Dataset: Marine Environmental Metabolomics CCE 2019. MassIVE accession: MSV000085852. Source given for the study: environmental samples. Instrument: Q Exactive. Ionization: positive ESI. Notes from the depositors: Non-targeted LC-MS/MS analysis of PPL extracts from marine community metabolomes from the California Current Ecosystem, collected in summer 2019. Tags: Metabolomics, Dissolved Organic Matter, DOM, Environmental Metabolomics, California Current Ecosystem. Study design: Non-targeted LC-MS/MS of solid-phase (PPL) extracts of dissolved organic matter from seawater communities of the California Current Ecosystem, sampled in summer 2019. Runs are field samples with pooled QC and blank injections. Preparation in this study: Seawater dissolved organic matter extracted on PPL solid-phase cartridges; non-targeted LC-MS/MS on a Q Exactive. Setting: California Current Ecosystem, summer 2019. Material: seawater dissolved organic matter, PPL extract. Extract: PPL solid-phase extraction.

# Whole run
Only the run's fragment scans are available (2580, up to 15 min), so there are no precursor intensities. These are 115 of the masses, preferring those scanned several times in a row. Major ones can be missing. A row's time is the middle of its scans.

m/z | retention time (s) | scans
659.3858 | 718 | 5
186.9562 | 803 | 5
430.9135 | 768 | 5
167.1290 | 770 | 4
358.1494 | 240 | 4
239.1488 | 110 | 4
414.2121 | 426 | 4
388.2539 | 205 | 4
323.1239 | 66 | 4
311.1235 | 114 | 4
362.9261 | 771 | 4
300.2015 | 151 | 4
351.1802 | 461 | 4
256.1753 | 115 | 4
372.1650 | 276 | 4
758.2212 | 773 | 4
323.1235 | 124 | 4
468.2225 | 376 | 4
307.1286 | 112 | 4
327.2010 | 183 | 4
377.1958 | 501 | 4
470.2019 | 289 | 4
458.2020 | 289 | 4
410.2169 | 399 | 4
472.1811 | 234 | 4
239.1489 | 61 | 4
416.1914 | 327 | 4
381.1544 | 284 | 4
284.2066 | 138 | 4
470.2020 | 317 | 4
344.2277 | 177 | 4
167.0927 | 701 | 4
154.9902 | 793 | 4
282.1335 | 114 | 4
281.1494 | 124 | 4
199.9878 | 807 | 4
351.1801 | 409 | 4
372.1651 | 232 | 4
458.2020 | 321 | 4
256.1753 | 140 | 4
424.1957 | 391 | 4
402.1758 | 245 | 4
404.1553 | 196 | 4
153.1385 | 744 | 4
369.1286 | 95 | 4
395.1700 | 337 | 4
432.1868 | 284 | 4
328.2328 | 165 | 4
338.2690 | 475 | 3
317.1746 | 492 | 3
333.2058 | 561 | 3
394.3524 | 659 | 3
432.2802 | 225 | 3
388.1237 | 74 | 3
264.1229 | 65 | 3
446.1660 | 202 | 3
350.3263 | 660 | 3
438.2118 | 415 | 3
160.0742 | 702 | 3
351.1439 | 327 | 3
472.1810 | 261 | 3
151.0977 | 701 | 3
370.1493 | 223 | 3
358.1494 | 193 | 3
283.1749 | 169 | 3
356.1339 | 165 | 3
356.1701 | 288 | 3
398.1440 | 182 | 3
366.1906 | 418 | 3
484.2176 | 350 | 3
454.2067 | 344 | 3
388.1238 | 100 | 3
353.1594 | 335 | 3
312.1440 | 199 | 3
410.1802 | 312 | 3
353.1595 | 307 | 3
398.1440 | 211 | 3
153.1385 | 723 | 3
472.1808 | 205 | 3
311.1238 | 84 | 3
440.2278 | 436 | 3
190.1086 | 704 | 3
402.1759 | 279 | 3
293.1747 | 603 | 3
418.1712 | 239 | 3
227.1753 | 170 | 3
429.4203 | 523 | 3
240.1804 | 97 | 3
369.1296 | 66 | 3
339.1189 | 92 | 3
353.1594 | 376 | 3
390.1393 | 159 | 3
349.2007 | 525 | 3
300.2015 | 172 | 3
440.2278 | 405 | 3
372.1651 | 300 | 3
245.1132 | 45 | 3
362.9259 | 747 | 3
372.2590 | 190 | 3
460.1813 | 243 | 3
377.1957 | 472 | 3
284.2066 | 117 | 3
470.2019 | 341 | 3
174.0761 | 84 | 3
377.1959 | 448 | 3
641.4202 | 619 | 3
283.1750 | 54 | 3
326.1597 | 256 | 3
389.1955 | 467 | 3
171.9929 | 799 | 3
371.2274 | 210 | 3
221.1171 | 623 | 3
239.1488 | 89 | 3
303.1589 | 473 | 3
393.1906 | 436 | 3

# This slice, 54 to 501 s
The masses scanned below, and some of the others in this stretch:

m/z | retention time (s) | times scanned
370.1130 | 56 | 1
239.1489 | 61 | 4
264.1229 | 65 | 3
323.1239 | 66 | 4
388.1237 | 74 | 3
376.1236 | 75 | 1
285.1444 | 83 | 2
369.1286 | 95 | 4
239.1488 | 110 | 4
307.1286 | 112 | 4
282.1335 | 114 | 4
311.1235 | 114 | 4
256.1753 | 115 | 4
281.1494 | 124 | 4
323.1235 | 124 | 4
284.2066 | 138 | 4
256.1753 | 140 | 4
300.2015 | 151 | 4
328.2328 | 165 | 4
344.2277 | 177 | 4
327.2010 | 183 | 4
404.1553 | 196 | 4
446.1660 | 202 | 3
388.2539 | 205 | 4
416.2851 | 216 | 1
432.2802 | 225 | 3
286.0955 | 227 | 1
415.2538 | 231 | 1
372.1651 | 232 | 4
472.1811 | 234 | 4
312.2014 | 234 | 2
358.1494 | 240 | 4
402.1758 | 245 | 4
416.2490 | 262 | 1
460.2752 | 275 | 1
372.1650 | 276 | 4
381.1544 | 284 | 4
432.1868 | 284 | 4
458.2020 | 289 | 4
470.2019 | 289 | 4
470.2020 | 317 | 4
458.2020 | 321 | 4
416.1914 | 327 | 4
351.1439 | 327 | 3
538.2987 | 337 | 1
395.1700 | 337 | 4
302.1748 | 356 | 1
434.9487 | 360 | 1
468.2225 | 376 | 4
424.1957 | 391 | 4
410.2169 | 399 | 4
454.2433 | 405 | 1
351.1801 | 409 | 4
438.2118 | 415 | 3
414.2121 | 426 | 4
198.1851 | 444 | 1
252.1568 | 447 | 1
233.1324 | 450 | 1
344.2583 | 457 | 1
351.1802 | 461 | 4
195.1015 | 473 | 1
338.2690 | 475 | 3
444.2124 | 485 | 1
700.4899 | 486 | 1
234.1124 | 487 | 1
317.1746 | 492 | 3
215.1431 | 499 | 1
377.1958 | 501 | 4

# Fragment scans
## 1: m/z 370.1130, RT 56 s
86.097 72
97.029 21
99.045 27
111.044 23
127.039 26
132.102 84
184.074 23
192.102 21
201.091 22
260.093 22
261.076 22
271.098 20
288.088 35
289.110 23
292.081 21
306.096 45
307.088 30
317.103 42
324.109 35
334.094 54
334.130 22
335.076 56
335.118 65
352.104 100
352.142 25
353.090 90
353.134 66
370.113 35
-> Ion formula C16H20NO9+; adduct and structure open. This ion alone may not settle the call. Estimated probability 0.95.
Peaks: 370.113 C16H20NO9+ precursor | 352.104 C16H18NO8+ (H2O lost) | 335.076 C16H15O8+ (H2O + NH3 lost) | 334.094 C16H16NO7+ (2 H2O lost) | 324.109 C15H18NO7+ (CH2O2 lost) | 306.096 C12H18O9+• | 288.088 C15H14NO5+ | 261.076 C14H13O5+ (C2H7NO4 lost) | 260.093 C14H14NO4+ (C2H6O5 lost) | 201.091 C13H13O2+ (C3H7NO7 lost) | 192.102 C11H14NO2+ (C5H6O7 lost) | 132.102 C6H14NO2+ | 127.039 C6H7O3+ | 111.044 C6H7O2+ | 99.045 C5H7O2+ | 97.029 C5H5O2+ | 86.097 C5H12N+

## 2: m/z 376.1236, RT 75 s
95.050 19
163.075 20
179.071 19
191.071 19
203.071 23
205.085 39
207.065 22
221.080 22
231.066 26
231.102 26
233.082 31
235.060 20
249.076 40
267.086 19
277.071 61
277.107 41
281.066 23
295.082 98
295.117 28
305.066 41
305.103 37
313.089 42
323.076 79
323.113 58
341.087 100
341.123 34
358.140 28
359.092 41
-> C15H22NO10+; most likely C15H18O10 as [M+NH4]+. No structure assigned. Estimated probability 0.97.
Peaks: 341.087 C15H17O9+ (H2O + NH3 lost) | 323.076 C15H15O8+ (2 H2O + NH3 lost) | 305.066 C15H13O7+ | 295.082 C14H15O7+ | 281.066 C13H13O7+ | 277.071 C14H13O6+ | 249.076 C13H13O5+ | 235.060 C12H11O5+ | 233.082 C13H13O4+ | 231.102 C14H15O3+ | 231.066 C13H11O4+ | 207.065 C11H11O4+ (C4H11NO6 lost) | 203.071 C12H11O3+ | 191.071 C11H11O3+ (C4H11NO7 lost) | 179.071 C10H11O3+ (C5H11NO7 lost) | 163.075 C10H11O2+ | 95.050 C6H7O+

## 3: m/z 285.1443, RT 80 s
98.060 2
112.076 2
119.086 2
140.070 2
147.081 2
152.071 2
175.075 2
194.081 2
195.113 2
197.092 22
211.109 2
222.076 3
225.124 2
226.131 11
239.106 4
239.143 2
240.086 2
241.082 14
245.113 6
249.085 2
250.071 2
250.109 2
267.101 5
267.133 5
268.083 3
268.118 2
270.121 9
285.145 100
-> C13H21N2O5+; most likely C13H20N2O5 as [M+H]+. No structure assigned. Estimated probability 0.95. Likely class: Carboxylic acids and derivatives.
Possible structures for C13H20N2O5 [M+H]+ (probability): Palythene, CC=CNC1=C(OC)C(=NCC(=O)O)CC(O)(CO)C1: 0.30 | not listed: 0.70
Peaks: 285.145 C13H21N2O5+ precursor | 270.121 C12H18N2O5+• | 268.118 C13H18NO5+ (NH3 lost) | 250.109 C13H16NO4+ (H2O + NH3 lost) | 245.113 C10H17N2O5+ (C3H4 lost) | 241.082 C10H13N2O5+ (C3H8 lost) | 225.124 C11H17N2O3+ (C2H4O2 lost) | 222.076 C11H12NO4+ | 211.109 C10H15N2O3+ (C3H6O2 lost) | 197.092 C9H13N2O3+ (C4H8O2 lost) | 195.113 C10H15N2O2+ (C3H6O3 lost) | 194.081 C10H12NO3+ (C3H9NO2 lost) | 152.071 C8H10NO2+ (C5H11NO3 lost) | 147.081 C10H11O+ (C3H10N2O4 lost) | 140.070 C7H10NO2+ (C6H11NO3 lost) | 119.086 C9H11+ (C4H10N2O5 lost) | 112.076 C6H10NO+ (C7H11NO4 lost) | 98.060 C5H8NO+ (C8H13NO4 lost)

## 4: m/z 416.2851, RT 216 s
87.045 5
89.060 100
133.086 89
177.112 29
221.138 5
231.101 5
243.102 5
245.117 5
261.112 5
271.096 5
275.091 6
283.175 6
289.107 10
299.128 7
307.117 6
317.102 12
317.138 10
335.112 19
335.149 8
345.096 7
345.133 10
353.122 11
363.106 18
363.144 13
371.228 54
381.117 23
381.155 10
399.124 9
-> C18H42NO9+; most likely C18H38O9 as [M+NH4]+. No structure assigned. Estimated probability 0.95. Likely class: Organooxygen compounds.
Peaks: 371.228 C16H35O9+ (C2H7N lost) | 283.175 C12H27O7+ (C6H15NO2 lost) | 221.138 C10H21O5+ | 177.112 C8H17O4+ | 133.086 C6H13O3+ | 89.060 C4H9O2+ | 87.045 C4H7O2+

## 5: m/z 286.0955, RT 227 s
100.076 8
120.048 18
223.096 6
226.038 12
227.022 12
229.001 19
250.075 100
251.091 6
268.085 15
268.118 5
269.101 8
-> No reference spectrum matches. Tentative formulas, best first: C9H20NO7S+, score 0.53. Top candidate: [M+H]+ of C9H19NO7S. If C9H20NO7S+: peaks explained: 268.085 C9H18NO6S+, 250.075 C9H16NO5S+, 227.022 C6H11O7S+, 226.038 C6H12NO6S+, 120.048 C4H10NOS+, 100.076 C5H10NO+. Precursor loses H2O to 268.085, 2 H2O to 250.075, C3H9N to 227.022.

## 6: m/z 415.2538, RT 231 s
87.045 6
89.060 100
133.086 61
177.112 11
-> Tentative: Nonaethylene glycol (C18H38O10, [M+H]+), OCCOCCOCCOCCOCCOCCOCCOCCOCCO, or a close isomer.
Peaks: 177.112 C8H17O4+ | 133.086 C6H13O3+ | 89.060 C4H9O2+ | 87.045 C4H7O2+

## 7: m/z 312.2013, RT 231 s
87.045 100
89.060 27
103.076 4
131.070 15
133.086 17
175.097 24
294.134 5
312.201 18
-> C13H30NO7+; most likely C13H26O7 as [M+NH4]+. No structure assigned. Estimated probability 0.95. Likely class: Organooxygen compounds.
Possible structures for C13H26O7 [M+NH4]+ (probability): COCCOCCOCCOCCOCCOC(C)=O: 0.18 | 2-methoxy-1,4,7,10,13,16-hexaoxacyclooctadecane, COC1COCCOCCOCCOCCOCCO1: 0.07 | COCCOCCOCCOCCOCCOCC=O: 0.03 | not listed: 0.72
Peaks: 312.201 C13H30NO7+ precursor | 133.086 C6H13O3+ (C7H17NO4 lost) | 131.070 C6H11O3+ | 103.076 C5H11O2+ | 89.060 C4H9O2+ | 87.045 C4H7O2+

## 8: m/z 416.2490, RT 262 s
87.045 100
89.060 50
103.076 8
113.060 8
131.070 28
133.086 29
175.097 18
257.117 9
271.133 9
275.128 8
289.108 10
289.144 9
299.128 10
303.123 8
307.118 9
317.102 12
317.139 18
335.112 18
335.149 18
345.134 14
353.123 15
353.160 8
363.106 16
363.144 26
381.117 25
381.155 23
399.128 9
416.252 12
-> C17H38NO10+; most likely C17H34O10 as [M+NH4]+. No structure assigned. Estimated probability 0.92.
Possible structures for C17H34O10 [M+NH4]+ (probability): O=C(O)CCOCCOCCOCCOCCOCCOCCOCCO: 0.10 | COC(=O)COCCOCCOCCOCCOCCOCCOCCO: 0.06 | not listed: 0.84
Peaks: 416.252 C17H38NO10+ precursor | 175.097 C8H15O4+ | 133.086 C6H13O3+ | 131.070 C6H11O3+ | 113.060 C6H9O2+ | 103.076 C5H11O2+ | 89.060 C4H9O2+ | 87.045 C4H7O2+

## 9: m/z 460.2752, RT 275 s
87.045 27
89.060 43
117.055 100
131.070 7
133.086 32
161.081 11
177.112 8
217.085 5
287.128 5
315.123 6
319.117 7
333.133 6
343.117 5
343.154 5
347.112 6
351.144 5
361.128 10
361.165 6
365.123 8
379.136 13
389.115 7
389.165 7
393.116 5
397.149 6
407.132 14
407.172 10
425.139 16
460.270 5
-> C19H42NO11+; most likely C19H38O11 as [M+NH4]+. No structure assigned. Estimated probability 0.97.
Possible structures for C19H38O11 [M+NH4]+ (probability): COC(=O)COCCOCCOCCOCCOCCOCCOCCOCCO: 0.23 | O=C(O)CCOCCOCCOCCOCCOCCOCCOCCOCCO: 0.07 | not listed: 0.70
Peaks: 177.112 C8H17O4+ | 161.081 C7H13O4+ | 133.086 C6H13O3+ | 131.070 C6H11O3+ | 117.055 C5H9O3+ | 89.060 C4H9O2+ | 87.045 C4H7O2+

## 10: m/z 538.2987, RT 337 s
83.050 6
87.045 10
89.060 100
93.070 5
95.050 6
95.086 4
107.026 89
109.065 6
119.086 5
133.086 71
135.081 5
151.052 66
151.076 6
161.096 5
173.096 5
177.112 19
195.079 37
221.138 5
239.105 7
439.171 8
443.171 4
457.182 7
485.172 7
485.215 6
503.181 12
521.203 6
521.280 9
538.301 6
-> C22H49ClNO11+; most likely C22H45ClO11 as [M+NH4]+. No structure assigned. Estimated probability 0.93. Likely class: Organooxygen compounds.
Possible structures for C22H45ClO11 [M+NH4]+ (probability): OCCOCCOCCOCCOCCOCCOCCOCCOCCOCCOCCCl: 0.46 | not listed: 0.54
Peaks: 538.301 C22H49ClNO11+ precursor | 239.105 C10H20ClO4+ | 221.138 C10H21O5+ | 195.079 C8H16ClO3+ | 177.112 C8H17O4+ | 173.096 C12H13O+ | 161.096 C11H13O+ | 151.076 C9H11O2+ | 151.052 C6H12ClO2+ | 135.081 C9H11O+ | 133.086 C6H13O3+ | 119.086 C9H11+ | 109.065 C7H9O+ | 107.026 C4H8ClO+ | 95.086 C7H11+ | 95.050 C6H7O+ | 93.070 C7H9+ | 89.060 C4H9O2+ | 87.045 C4H7O2+ | 83.050 C5H7O+

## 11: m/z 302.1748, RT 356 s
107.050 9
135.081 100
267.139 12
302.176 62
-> Ion formula C18H24NO3+; adduct and structure open. Estimated probability 1.00. Likely class: Benzene and substituted derivatives.
Peaks: 302.176 C18H24NO3+ precursor | 267.139 C18H19O2+ (H2O + NH3 lost) | 135.081 C9H11O+ (C9H13NO2 lost) | 107.050 C7H7O+ (C11H17NO2 lost)

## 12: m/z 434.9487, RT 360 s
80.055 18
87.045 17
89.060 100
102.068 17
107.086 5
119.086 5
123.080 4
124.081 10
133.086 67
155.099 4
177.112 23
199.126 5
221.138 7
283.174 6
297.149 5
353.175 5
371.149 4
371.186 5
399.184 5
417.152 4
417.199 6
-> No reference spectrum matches. Formula: undetermined. Fragments with one fitting formula: 133.086 C6H13O3+, 119.086 C9H11+, 89.060 C4H9O2+, 87.045 C4H7O2+. Possible markers: 133.086 (polyethylene glycol unit), 89.060 (polyethylene glycol unit).

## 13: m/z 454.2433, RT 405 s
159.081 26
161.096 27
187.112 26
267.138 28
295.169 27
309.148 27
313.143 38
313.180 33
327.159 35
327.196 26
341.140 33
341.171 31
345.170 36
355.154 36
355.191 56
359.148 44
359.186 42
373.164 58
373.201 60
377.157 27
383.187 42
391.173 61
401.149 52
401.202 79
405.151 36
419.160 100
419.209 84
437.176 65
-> C23H36NO8+; most likely C23H32O8 as [M+NH4]+. No structure assigned.

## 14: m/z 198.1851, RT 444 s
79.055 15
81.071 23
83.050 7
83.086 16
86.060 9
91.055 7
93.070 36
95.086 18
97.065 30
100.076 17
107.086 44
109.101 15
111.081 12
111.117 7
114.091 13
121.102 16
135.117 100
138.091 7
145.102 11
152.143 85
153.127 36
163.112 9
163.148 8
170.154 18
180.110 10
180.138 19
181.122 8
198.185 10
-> C12H24NO+; most likely C12H23NO as [M+H]+. No structure assigned. Estimated probability 0.93.
Peaks: 198.185 C12H24NO+ precursor | 170.154 C10H20NO+ (C2H4 lost) | 163.148 C12H19+ (H2O + NH3 lost) | 153.127 C10H17O+ (C2H7N lost) | 152.143 C10H18N+ (C2H6O lost) | 135.117 C10H15+ | 121.102 C9H13+ | 114.091 C6H12NO+ (C6H12 lost) | 111.117 C8H15+ (C4H9NO lost) | 111.081 C7H11O+ (C5H13N lost) | 109.101 C8H13+ (C4H11NO lost) | 107.086 C8H11+ | 100.076 C5H10NO+ (C7H14 lost) | 97.065 C6H9O+ (C6H15N lost) | 95.086 C7H11+ (C5H13NO lost) | 93.070 C7H9+ | 91.055 C7H7+ | 86.060 C4H8NO+ (C8H16 lost) | 83.086 C6H11+ (C6H13NO lost) | 83.050 C5H7O+ (C7H17N lost) | 81.071 C6H9+ (C6H15NO lost) | 79.055 C6H7+

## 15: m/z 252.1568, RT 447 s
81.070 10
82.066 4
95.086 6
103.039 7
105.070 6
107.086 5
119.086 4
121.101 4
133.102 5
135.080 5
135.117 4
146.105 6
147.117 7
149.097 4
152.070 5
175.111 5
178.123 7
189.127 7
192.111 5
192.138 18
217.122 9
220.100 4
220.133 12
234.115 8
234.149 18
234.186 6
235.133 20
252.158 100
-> Ion formula C12H23NNaO3+; adduct and structure open. This ion alone may not settle the call.

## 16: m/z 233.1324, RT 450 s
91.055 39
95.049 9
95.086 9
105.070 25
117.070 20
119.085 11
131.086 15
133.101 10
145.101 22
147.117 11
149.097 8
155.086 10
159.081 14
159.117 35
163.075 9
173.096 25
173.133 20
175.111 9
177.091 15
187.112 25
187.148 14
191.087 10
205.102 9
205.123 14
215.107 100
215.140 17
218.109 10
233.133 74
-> Tentative composition C18H17+.

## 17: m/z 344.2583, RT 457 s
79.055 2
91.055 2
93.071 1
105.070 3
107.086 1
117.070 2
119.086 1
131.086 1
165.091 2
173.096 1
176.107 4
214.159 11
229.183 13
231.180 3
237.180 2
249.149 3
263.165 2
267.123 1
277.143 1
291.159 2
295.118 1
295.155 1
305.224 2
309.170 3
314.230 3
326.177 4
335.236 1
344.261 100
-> C22H34NO2+; most likely C22H33NO2 as [M+H]+. No structure assigned. Estimated probability 0.84.
Peaks: 344.261 C22H34NO2+ precursor | 229.183 C16H23N+• | 214.159 C15H20N+ (C7H14O2 lost) | 176.107 C11H14NO+ (C11H20O lost) | 173.096 C12H13O+ (C10H21NO lost) | 165.091 C10H13O2+ (C12H21N lost) | 131.086 C10H11+ | 119.086 C9H11+ | 117.070 C9H9+ | 107.086 C8H11+ | 105.070 C8H9+ | 93.071 C7H9+ | 91.055 C7H7+ | 79.055 C6H7+

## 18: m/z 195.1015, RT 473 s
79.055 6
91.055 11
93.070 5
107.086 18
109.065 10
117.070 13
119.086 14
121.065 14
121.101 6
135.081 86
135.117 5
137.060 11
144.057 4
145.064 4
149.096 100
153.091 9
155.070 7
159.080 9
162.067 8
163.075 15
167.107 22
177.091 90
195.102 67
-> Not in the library, but it fragments like Terrecyclic Acid (C=C1C(=O)CC2C3CCC(C(=O)O)C12CC3(C)C) offset by -54.0470 = -C4H6. Ion C11H15O3+, neutral C11H14O3. Treat the relationship as a lead only.
Peaks: 195.102 C11H15O3+ precursor | 177.091 C11H13O2+ (H2O lost) | 167.107 C10H15O2+ (CO lost) | 159.080 C11H11O+ (2 H2O lost) | 153.091 C9H13O2+ (C2H2O lost) | 149.096 C10H13O+ (CH2O2 lost) | 135.081 C9H11O+ (C2H4O2 lost) | 121.101 C9H13+ (C2H2O3 lost) | 121.065 C8H9O+ (C3H6O2 lost) | 119.086 C9H11+ (C2H4O3 lost) | 117.070 C9H9+ (C2H6O3 lost) | 109.065 C7H9O+ (C4H6O2 lost) | 107.086 C8H11+ (C3H4O3 lost) | 93.070 C7H9+ (C4H6O3 lost) | 91.055 C7H7+ (C4H8O3 lost) | 79.055 C6H7+ (C5H8O3 lost)

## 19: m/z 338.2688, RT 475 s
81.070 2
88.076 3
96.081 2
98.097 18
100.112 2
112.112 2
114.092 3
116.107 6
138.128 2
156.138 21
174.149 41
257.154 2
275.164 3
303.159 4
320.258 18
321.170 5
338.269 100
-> C20H36NO3+; most likely C20H35NO3 as [M+H]+. No structure assigned. Estimated probability 0.85.
Peaks: 338.269 C20H36NO3+ precursor | 174.149 C9H20NO2+ (C11H16O lost) | 156.138 C9H18NO+ (C11H18O2 lost) | 138.128 C9H16N+ | 116.107 C6H14NO+ | 114.092 C6H12NO+ | 112.112 C7H14N+ | 100.112 C6H14N+ | 98.097 C6H12N+ | 96.081 C6H10N+ | 88.076 C4H10NO+ | 81.070 C6H9+

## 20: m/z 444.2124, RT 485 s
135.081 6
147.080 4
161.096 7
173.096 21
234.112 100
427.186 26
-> Ion formula C23H30N3O6+; adduct and structure open. Estimated probability 1.00. Likely class: Benzene and substituted derivatives.
Peaks: 427.186 C23H27N2O6+ (NH3 lost) | 234.112 C13H16NO3+ | 173.096 C12H13O+ | 161.096 C11H13O+ | 147.080 C10H11O+ | 135.081 C9H11O+

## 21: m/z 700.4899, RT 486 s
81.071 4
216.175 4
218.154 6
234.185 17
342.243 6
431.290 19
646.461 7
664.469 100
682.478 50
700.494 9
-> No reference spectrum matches. Tentative formulas, best first: C36H72NNaO8P+, score 0.53. Top candidate: [M+Na]+ of C36H72NO8P. If C36H72NNaO8P+: assigned product ions: 682.478 C36H70NNaO7P+, 431.290 C21H45NaO5P+, 218.154 C14H20NO+, 216.175 C15H22N+, 81.071 C6H9+.

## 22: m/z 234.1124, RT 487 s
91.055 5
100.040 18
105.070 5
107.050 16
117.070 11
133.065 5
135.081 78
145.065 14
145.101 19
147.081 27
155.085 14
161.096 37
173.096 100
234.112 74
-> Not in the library, but it fragments like Metaxalone (Cc1cc(C)cc(OCC2CNC(=O)O2)c1) offset by +12.0000 = +C. Likely C13H15NO3, observed as [M+H]+. The link is tentative.
Peaks: 234.112 C13H16NO3+ precursor | 173.096 C12H13O+ (CH3NO2 lost) | 161.096 C11H13O+ (C2H3NO2 lost) | 155.085 C12H11+ (CH5NO3 lost) | 147.081 C10H11O+ (C3H5NO2 lost) | 145.101 C11H13+ (C2H3NO3 lost) | 145.065 C10H9O+ (C3H7NO2 lost) | 135.081 C9H11O+ (C4H5NO2 lost) | 117.070 C9H9+ (C4H7NO3 lost) | 107.050 C7H7O+ (C6H9NO2 lost) | 105.070 C8H9+ (C5H7NO3 lost) | 100.040 C4H6NO2+ (C9H10O lost) | 91.055 C7H7+ (C6H9NO3 lost)

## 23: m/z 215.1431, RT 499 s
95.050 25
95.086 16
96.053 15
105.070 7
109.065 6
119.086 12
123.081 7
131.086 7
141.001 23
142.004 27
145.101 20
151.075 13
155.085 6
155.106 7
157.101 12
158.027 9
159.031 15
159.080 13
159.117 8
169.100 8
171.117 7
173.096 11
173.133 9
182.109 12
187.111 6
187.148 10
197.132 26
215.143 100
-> Ion formula C15H19O+; adduct and structure open. Estimated probability 1.00.
Peaks: 215.143 C15H19O+ precursor | 197.132 C15H17+ (H2O lost) | 187.148 C14H19+ (CO lost) | 187.111 C13H15O+ (C2H4 lost) | 182.109 C14H14+• | 173.133 C13H17+ (C2H2O lost) | 173.096 C12H13O+ (C3H6 lost) | 171.117 C13H15+ (C2H4O lost) | 159.117 C12H15+ (C3H4O lost) | 159.080 C11H11O+ (C4H8 lost) | 157.101 C12H13+ (C3H6O lost) | 155.085 C12H11+ (C3H8O lost) | 145.101 C11H13+ (C4H6O lost) | 131.086 C10H11+ (C5H8O lost) | 123.081 C8H11O+ (C7H8 lost) | 119.086 C9H11+ (C6H8O lost) | 109.065 C7H9O+ (C8H10 lost) | 105.070 C8H9+ (C7H10O lost) | 95.086 C7H11+ (C8H8O lost) | 95.050 C6H7O+ (C9H12 lost)

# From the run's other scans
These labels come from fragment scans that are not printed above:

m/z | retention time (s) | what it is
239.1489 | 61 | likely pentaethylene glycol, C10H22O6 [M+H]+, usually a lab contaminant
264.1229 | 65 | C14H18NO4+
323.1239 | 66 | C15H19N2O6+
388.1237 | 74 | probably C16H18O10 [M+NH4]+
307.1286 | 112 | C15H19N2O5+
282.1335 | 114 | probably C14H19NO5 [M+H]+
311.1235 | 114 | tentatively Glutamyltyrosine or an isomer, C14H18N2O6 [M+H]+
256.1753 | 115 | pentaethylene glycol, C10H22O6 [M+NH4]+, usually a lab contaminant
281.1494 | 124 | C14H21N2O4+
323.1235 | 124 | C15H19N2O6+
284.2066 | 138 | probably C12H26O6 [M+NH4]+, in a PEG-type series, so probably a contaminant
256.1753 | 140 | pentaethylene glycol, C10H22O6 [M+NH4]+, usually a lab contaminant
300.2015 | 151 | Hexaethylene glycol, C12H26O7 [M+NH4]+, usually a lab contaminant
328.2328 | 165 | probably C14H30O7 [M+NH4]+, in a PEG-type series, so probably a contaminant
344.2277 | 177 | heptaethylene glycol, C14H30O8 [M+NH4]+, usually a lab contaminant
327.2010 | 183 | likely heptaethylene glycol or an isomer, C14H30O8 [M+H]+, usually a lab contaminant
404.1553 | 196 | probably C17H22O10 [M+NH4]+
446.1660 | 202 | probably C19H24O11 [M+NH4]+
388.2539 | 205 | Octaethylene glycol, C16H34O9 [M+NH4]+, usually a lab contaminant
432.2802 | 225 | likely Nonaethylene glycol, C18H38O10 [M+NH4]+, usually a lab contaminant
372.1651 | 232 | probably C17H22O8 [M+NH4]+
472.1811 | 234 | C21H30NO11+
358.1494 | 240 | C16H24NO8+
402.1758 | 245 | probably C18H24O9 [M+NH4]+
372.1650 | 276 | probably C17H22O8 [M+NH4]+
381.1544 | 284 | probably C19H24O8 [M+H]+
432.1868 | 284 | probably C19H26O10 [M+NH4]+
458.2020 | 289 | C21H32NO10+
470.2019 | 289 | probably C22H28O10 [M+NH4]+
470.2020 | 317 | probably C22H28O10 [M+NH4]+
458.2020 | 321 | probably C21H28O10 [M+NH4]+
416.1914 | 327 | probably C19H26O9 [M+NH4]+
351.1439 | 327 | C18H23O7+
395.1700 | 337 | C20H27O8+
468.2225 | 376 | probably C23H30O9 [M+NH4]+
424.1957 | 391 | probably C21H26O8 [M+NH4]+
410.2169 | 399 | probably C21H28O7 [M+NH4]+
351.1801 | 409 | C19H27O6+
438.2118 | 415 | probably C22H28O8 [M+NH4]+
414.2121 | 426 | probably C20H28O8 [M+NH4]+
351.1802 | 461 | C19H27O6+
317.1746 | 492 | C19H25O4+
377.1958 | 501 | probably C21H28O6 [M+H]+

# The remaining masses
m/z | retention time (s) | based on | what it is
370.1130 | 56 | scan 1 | probably C16H20NO9+
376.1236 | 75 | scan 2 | probably C15H18O10 [M+NH4]+
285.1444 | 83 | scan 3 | probably C13H20N2O5 [M+H]+
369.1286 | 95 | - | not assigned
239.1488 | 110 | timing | probably [M+H]+ of the molecule that gives 256.1753 (pentaethylene glycol), usually a lab contaminant
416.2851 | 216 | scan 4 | probably C18H38O9 [M+NH4]+, in a PEG-type series, so probably a contaminant
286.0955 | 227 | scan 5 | not assigned
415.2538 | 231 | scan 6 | tentatively Nonaethylene glycol or an isomer, C18H38O10 [M+H]+, usually a lab contaminant
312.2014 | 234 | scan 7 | probably C13H26O7 [M+NH4]+
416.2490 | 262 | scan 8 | probably C17H34O10 [M+NH4]+
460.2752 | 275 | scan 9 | probably C19H38O11 [M+NH4]+
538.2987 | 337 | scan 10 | probably C22H45ClO11 [M+NH4]+, in a PEG-type series, so probably a contaminant
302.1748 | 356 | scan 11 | C18H24NO3+
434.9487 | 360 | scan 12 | not assigned
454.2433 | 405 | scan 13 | probably C23H32O8 [M+NH4]+
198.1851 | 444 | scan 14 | probably C12H23NO [M+H]+
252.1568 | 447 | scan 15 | probably C12H23NNaO3+
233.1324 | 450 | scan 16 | tentatively C18H17+
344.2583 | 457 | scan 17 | probably C22H33NO2 [M+H]+
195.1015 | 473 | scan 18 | C11H15O3+
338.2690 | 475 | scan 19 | probably C20H35NO3 [M+H]+
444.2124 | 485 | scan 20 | C23H30N3O6+
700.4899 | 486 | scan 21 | not assigned
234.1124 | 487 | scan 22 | probably C13H15NO3 [M+H]+
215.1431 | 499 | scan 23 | C15H19O+

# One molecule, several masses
- At 115 s, 2 masses probably come from one molecule, pentaethylene glycol (C10H22O6), usually a lab contaminant: 256.1753 [M+NH4]+ and 239.1488 [M+H]+.